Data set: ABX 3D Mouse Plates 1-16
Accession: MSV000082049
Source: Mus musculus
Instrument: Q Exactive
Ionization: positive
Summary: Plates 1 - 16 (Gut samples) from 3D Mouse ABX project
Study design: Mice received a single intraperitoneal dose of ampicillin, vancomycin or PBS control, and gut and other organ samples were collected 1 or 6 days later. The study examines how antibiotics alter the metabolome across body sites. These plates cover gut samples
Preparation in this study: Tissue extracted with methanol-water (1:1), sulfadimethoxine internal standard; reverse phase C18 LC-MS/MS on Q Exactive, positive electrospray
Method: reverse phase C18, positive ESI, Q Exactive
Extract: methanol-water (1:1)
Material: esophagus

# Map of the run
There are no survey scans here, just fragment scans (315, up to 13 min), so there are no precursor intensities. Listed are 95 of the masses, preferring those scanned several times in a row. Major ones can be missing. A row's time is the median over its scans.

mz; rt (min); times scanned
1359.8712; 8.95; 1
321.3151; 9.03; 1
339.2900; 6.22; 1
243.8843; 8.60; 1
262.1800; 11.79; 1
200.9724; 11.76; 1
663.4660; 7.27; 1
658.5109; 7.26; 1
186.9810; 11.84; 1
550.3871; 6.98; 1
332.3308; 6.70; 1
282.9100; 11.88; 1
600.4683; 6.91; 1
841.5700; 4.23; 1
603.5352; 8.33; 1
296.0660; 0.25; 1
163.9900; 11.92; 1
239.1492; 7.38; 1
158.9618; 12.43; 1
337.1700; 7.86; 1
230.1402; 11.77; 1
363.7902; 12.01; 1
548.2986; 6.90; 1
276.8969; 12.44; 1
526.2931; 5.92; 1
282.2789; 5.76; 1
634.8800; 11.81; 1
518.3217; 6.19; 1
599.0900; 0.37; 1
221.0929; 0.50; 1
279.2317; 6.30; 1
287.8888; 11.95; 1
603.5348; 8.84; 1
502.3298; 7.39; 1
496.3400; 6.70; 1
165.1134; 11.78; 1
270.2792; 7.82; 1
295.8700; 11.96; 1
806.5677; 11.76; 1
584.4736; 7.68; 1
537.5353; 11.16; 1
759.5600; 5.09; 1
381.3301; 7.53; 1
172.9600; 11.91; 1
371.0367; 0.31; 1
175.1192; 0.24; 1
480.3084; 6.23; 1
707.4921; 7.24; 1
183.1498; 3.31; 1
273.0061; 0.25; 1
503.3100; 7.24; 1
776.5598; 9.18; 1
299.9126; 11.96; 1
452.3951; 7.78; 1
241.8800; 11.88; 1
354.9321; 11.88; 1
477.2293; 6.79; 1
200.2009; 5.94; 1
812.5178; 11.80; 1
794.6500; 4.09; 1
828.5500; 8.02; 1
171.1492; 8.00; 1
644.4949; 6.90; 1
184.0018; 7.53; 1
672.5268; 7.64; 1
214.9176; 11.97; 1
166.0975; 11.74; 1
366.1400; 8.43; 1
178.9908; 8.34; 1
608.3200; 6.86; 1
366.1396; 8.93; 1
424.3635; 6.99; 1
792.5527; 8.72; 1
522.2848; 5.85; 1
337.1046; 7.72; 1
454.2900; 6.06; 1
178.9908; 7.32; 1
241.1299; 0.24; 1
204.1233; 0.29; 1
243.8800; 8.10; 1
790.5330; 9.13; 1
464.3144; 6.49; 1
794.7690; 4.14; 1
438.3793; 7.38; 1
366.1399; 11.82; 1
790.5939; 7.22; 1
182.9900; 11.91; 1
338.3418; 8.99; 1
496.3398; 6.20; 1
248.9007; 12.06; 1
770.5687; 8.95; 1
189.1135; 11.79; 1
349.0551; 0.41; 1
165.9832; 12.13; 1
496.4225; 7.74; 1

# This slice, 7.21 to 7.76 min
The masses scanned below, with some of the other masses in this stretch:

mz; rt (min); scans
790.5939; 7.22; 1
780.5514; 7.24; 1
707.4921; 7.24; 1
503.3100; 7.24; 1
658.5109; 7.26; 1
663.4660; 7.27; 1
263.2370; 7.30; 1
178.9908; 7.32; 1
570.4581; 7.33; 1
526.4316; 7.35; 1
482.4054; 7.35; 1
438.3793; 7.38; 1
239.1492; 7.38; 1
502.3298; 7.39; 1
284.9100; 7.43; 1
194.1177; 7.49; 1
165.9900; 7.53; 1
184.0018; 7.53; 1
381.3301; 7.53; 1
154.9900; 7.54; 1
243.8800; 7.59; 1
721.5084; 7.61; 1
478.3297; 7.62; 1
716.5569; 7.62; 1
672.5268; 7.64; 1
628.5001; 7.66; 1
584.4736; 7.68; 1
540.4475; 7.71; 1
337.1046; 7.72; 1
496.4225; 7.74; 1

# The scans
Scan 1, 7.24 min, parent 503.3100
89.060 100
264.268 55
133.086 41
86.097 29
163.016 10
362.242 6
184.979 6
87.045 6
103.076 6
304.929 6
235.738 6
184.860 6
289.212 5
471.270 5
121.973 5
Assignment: Formula candidates: C21H48N2O9P+, score 0.54. Assuming C21H48N2O9P+: assigned ions: 289.212 C14H29N2O4+, 264.268 C18H34N+, 163.016 C5H8O4P+, 133.086 C6H13O3+, 121.973 CNO6+, 103.076 C5H11O2+, 89.060 C4H9O2+, 87.045 C4H7O2+, 86.097 C5H12N+.

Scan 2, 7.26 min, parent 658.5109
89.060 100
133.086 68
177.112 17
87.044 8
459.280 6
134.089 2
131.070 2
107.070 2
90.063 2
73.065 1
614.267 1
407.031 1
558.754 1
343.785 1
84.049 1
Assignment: C33H72NO11+; most likely C33H68O11 as [M+NH4]+. No structure assigned. Confidence 0.78.
Fragment ions: 87.044 = C4H7O2+; 89.060 = C4H9O2+; 133.086 = C6H13O3+; 177.112 = C8H17O4+; 459.280 = C20H43O11+ (C13H29N lost)
Structure candidates for C33H68O11 [M+NH4]+, most likely first: C13-Alcohol-10-ethoxylate, CCCCCCCCCCCCCOCCOCCOCCOCCOCCOCCOCCOCCOCCOCCO, p=23%; CCCCCCCCCCCC(C)OCCOCCOCCOCCOCCOCCOCCOCCOCCOCCO, p=20%; CC(C)CCCCCCCCCCOCCOCCOCCOCCOCCOCCOCCOCCOCCOCCO, p=5%; none of these, p=52%

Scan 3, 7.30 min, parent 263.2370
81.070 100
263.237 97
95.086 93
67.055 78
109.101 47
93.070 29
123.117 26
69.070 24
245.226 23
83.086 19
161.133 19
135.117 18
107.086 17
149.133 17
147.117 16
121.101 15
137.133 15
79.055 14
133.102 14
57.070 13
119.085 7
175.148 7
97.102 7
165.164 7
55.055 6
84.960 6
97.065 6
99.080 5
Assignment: Ion formula C18H31O+; adduct and structure open. Confidence 1.00. Likely class: Fatty Acyls.
Fragment ions: 55.055 = C4H7+; 57.070 = C4H9+; 67.055 = C5H7+ (C13H24O lost); 69.070 = C5H9+ (C13H22O lost); 79.055 = C6H7+ (C12H24O lost); 81.070 = C6H9+ (C12H22O lost); 83.086 = C6H11+ (C12H20O lost); 93.070 = C7H9+ (C11H22O lost); 95.086 = C7H11+ (C11H20O lost); 97.065 = C6H9O+ (C12H22 lost); 97.102 = C7H13+ (C11H18O lost); 99.080 = C6H11O+ (C12H20 lost); 107.086 = C8H11+ (C10H20O lost); 109.101 = C8H13+ (C10H18O lost); 119.085 = C9H11+ (C9H20O lost); 121.101 = C9H13+ (C9H18O lost); 123.117 = C9H15+ (C9H16O lost); 133.102 = C10H13+ (C8H18O lost); 135.117 = C10H15+ (C8H16O lost); 137.133 = C10H17+ (C8H14O lost); 147.117 = C11H15+ (C7H16O lost); 149.133 = C11H17+ (C7H14O lost); 161.133 = C12H17+ (C6H14O lost); 165.164 = C12H21+ (C6H10O lost); 175.148 = C13H19+ (C5H12O lost); 245.226 = C18H29+ (H2O lost); 263.237 = C18H31O+ (precursor)

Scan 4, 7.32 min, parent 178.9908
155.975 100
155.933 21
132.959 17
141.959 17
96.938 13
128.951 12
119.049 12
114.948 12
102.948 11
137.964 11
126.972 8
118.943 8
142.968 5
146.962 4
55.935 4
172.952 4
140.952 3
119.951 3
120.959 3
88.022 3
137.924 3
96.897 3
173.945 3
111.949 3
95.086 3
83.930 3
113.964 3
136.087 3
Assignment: Reads as inorganic or metal-containing ion. Confidence 0.80.

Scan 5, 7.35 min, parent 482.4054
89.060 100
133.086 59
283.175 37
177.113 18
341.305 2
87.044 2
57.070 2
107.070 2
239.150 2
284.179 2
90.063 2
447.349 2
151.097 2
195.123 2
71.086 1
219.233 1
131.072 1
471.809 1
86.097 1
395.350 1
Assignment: C25H56NO7+; most likely C25H52O7 as [M+NH4]+. No structure assigned. Confidence 0.89. Likely class: Organooxygen compounds.
Fragment ions: 283.175 = C12H27O7+ (C13H29N lost)
Structure candidates for C25H52O7 [M+NH4]+, most likely first: CCCCCCCCCCCCCOCCOCCOCCOCCOCCOCCO, p=27%; CCCCCCCCCCCC(C)OCCOCCOCCOCCOCCOCCO (in silico), p=8%; none of these, p=65%

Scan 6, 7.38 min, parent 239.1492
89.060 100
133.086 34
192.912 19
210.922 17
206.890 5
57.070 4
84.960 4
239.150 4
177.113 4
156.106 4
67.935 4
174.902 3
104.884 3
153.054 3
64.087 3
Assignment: [M+H]+ of C10H22O6, probably pentaethylene glycol, OCCOCCOCCOCCOCCO. Confidence 0.85. Likely class: Organooxygen compounds.
Fragment ions: 57.070 = C4H9+ (C6H14O6 lost); 89.060 = C4H9O2+ (*CCOCCO); 133.086 = C6H13O3+ (*CCOCCOCCO); 177.113 = C8H17O4+ (*CCOCCOCCOCCO); 239.150 = C10H23O6+ (precursor)
Structure candidates for C10H22O6 [M+H]+, most likely first: pentaethylene glycol, OCCOCCOCCOCCOCCO, p=85%; none of these, p=15%

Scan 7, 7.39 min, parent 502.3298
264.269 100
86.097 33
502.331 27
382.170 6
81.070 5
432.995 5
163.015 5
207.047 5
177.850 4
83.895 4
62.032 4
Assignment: Tentative composition C26H49NO6P+. This ion alone may not settle the call. Confidence 0.77.
Fragment ions: 81.070 = C6H9+; 86.097 = C5H12N+; 163.015 = C5H8O4P+; 264.269 = C18H34N+; 502.331 = C26H49NO6P+ (precursor)

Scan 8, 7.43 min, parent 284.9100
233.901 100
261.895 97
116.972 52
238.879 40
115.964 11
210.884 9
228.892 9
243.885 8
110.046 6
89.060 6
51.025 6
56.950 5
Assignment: Reads as inorganic or metal-containing ion. Confidence 0.80.

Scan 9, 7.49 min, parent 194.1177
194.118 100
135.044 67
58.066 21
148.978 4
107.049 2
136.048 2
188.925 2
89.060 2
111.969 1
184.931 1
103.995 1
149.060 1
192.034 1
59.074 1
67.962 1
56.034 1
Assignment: [M]+ of C11H16NO2; best candidate, uncertain: (4-carboxyphenyl)methyl-trimethylazanium, C[N+](C)(C)Cc1ccc(C(=O)O)cc1. Confidence 0.57.
Fragment ions: 58.066 = C3H8N+ (C8H8O2 lost); 135.044 = C8H7O2+ (C3H9N lost); 194.118 = C11H16NO2+ (precursor)
Structure candidates for C11H16NO2 [M]+, most likely first: (4-carboxyphenyl)methyl-trimethylazanium, C[N+](C)(C)Cc1ccc(C(=O)O)cc1, p=57%; (3-carboxyphenyl)methyl-trimethylazanium, C[N+](C)(C)Cc1cccc(C(=O)O)c1, p=6%; none of these, p=37%

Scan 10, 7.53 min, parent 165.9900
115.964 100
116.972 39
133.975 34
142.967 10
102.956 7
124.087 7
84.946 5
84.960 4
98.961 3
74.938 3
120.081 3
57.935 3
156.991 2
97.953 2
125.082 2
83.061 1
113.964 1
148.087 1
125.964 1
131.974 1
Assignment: Reads as inorganic or metal-containing ion. Confidence 0.80.

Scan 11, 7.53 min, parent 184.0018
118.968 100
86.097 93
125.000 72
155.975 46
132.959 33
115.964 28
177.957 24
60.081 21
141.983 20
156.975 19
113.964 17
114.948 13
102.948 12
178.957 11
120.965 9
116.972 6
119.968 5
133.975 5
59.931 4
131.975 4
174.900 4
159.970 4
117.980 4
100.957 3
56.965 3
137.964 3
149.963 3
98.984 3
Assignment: Reads as inorganic or metal-containing ion. Confidence 0.80.

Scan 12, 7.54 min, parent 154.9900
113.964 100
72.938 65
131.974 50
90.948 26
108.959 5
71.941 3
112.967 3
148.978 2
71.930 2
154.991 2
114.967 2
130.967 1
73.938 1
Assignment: Reads as inorganic or metal-containing ion. Confidence 0.80.

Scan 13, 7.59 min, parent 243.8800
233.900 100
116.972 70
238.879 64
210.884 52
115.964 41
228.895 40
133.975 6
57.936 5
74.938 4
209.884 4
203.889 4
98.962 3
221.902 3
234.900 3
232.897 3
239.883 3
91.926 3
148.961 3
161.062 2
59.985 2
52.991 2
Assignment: Reads as inorganic or metal-containing ion. Confidence 0.80.

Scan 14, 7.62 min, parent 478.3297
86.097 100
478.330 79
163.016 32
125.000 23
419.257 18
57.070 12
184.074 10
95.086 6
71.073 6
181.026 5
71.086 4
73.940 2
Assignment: Likely the lipid LPC 16:0 (C24H50NO7P, [M+H-H2O]+). Confidence 0.73.
Fragment ions: 57.070 = C4H9+; 71.086 = C5H11+; 86.097 = C5H12N+; 95.086 = C7H11+; 125.000 = C2H6O4P+; 163.016 = C5H8O4P+; 181.026 = C5H10O5P+; 184.074 = C5H15NO4P+; 419.257 = C21H40O6P+ (C3H9N lost); 478.330 = C24H49NO6P+ (precursor)

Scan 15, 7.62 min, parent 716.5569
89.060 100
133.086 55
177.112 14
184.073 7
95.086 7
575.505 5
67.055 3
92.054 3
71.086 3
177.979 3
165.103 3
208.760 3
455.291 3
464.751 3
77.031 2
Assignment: Tentatively CCCCCCCCCCCCCCOCCOCCOCCOCCOCCOCCOCCOCCOCCOCCOCCO or a related isomer (C36H74O12, [M+NH4]+). Confidence 0.61. Likely class: Organooxygen compounds.
Fragment ions: 89.060 = C4H9O2+; 95.086 = C7H11+; 133.086 = C6H13O3+; 177.112 = C8H17O4+

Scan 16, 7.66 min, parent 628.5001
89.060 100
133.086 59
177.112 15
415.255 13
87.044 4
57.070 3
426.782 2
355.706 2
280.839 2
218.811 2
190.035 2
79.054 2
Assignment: Tentatively CCCCCCCCCCCCCCOCCOCCOCCOCCOCCOCCOCCOCCOCCO or a related isomer (C32H66O10, [M+NH4]+). Confidence 0.66.
Fragment ions: 89.060 = C4H9O2+; 133.086 = C6H13O3+; 177.112 = C8H17O4+; 415.255 = C18H39O10+

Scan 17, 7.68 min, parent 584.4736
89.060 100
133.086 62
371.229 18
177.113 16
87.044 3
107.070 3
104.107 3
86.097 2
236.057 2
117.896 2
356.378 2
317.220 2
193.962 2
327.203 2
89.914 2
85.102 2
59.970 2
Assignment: Tentatively CCCCCCCCCCCCCCOCCOCCOCCOCCOCCOCCOCCOCCO or a related isomer (C30H62O9, [M+NH4]+). Confidence 0.60. Likely class: Organooxygen compounds.
Fragment ions: 89.060 = C4H9O2+; 133.086 = C6H13O3+; 177.113 = C8H17O4+; 371.229 = C16H35O9+

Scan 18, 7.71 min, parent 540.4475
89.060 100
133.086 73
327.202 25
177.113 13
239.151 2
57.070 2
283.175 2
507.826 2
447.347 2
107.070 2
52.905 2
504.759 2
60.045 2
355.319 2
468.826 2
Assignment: Tentatively CCCCCCCCCCCCCCOCCOCCOCCOCCOCCOCCOCCO or a related isomer (C28H58O8, [M+NH4]+). Confidence 0.60. Likely class: Organooxygen compounds.
Fragment ions: 327.202 = C14H31O8+

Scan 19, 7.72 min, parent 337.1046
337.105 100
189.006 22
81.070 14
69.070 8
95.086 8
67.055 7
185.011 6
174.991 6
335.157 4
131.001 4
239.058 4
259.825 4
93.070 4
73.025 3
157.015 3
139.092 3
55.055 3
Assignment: Tentative composition C18H18NaO5+. This scan alone may not settle the call.

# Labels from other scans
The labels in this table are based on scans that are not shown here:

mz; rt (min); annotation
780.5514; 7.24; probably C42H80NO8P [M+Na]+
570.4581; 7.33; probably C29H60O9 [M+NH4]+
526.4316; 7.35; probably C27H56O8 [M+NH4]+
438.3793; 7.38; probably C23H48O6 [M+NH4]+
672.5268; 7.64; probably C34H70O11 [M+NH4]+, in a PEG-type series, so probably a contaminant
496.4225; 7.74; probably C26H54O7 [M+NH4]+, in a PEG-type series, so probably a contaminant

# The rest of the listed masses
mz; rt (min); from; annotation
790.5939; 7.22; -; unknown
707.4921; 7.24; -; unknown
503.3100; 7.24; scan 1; unknown
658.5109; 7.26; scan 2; probably C33H68O11 [M+NH4]+
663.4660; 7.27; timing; probably [M+Na]+ of the molecule that gives 658.5109 (C33H68O11)
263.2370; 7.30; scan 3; C18H31O+
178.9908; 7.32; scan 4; probably an inorganic or metal-containing ion
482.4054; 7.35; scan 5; probably C25H52O7 [M+NH4]+
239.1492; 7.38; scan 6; likely pentaethylene glycol, C10H22O6 [M+H]+, usually a lab contaminant
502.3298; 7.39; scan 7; tentatively C26H49NO6P+
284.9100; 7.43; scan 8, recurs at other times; probably an inorganic or metal-containing ion (perhaps background, or a peak's tail)
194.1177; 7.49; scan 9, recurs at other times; tentatively (4-carboxyphenyl)methyl-trimethylazanium, C11H16NO2 [M]+, usually a lab contaminant (perhaps background, or a peak's tail)
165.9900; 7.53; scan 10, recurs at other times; probably an inorganic or metal-containing ion (perhaps background, or a peak's tail)
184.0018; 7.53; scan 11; probably an inorganic or metal-containing ion
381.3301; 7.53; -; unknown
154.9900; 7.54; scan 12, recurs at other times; probably an inorganic or metal-containing ion (perhaps background, or a peak's tail)
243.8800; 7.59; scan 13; probably an inorganic or metal-containing ion
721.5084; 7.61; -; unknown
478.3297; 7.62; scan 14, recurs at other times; likely LPC 16:0, C24H50NO7P [M+H-H2O]+ (perhaps background, or a peak's tail)
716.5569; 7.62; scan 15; tentatively CCCCCCCCCCCCCCOCCOCCOCCOCCOCCOCCOCCOCCOCCOCCOCCO or an isomer, C36H74O12 [M+NH4]+, usually a lab contaminant
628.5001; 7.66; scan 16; tentatively CCCCCCCCCCCCCCOCCOCCOCCOCCOCCOCCOCCOCCOCCO or an isomer, C32H66O10 [M+NH4]+, usually a lab contaminant
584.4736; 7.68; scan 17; tentatively CCCCCCCCCCCCCCOCCOCCOCCOCCOCCOCCOCCOCCO or an isomer, C30H62O9 [M+NH4]+, usually a lab contaminant
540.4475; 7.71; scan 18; tentatively CCCCCCCCCCCCCCOCCOCCOCCOCCOCCOCCOCCO or an isomer, C28H58O8 [M+NH4]+, usually a lab contaminant
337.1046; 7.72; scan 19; tentatively C18H18NaO5+

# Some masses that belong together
- At 7.26 min, 2 masses probably come from one molecule, C33H68O11: 658.5109 [M+NH4]+ and 663.4660 [M+Na]+.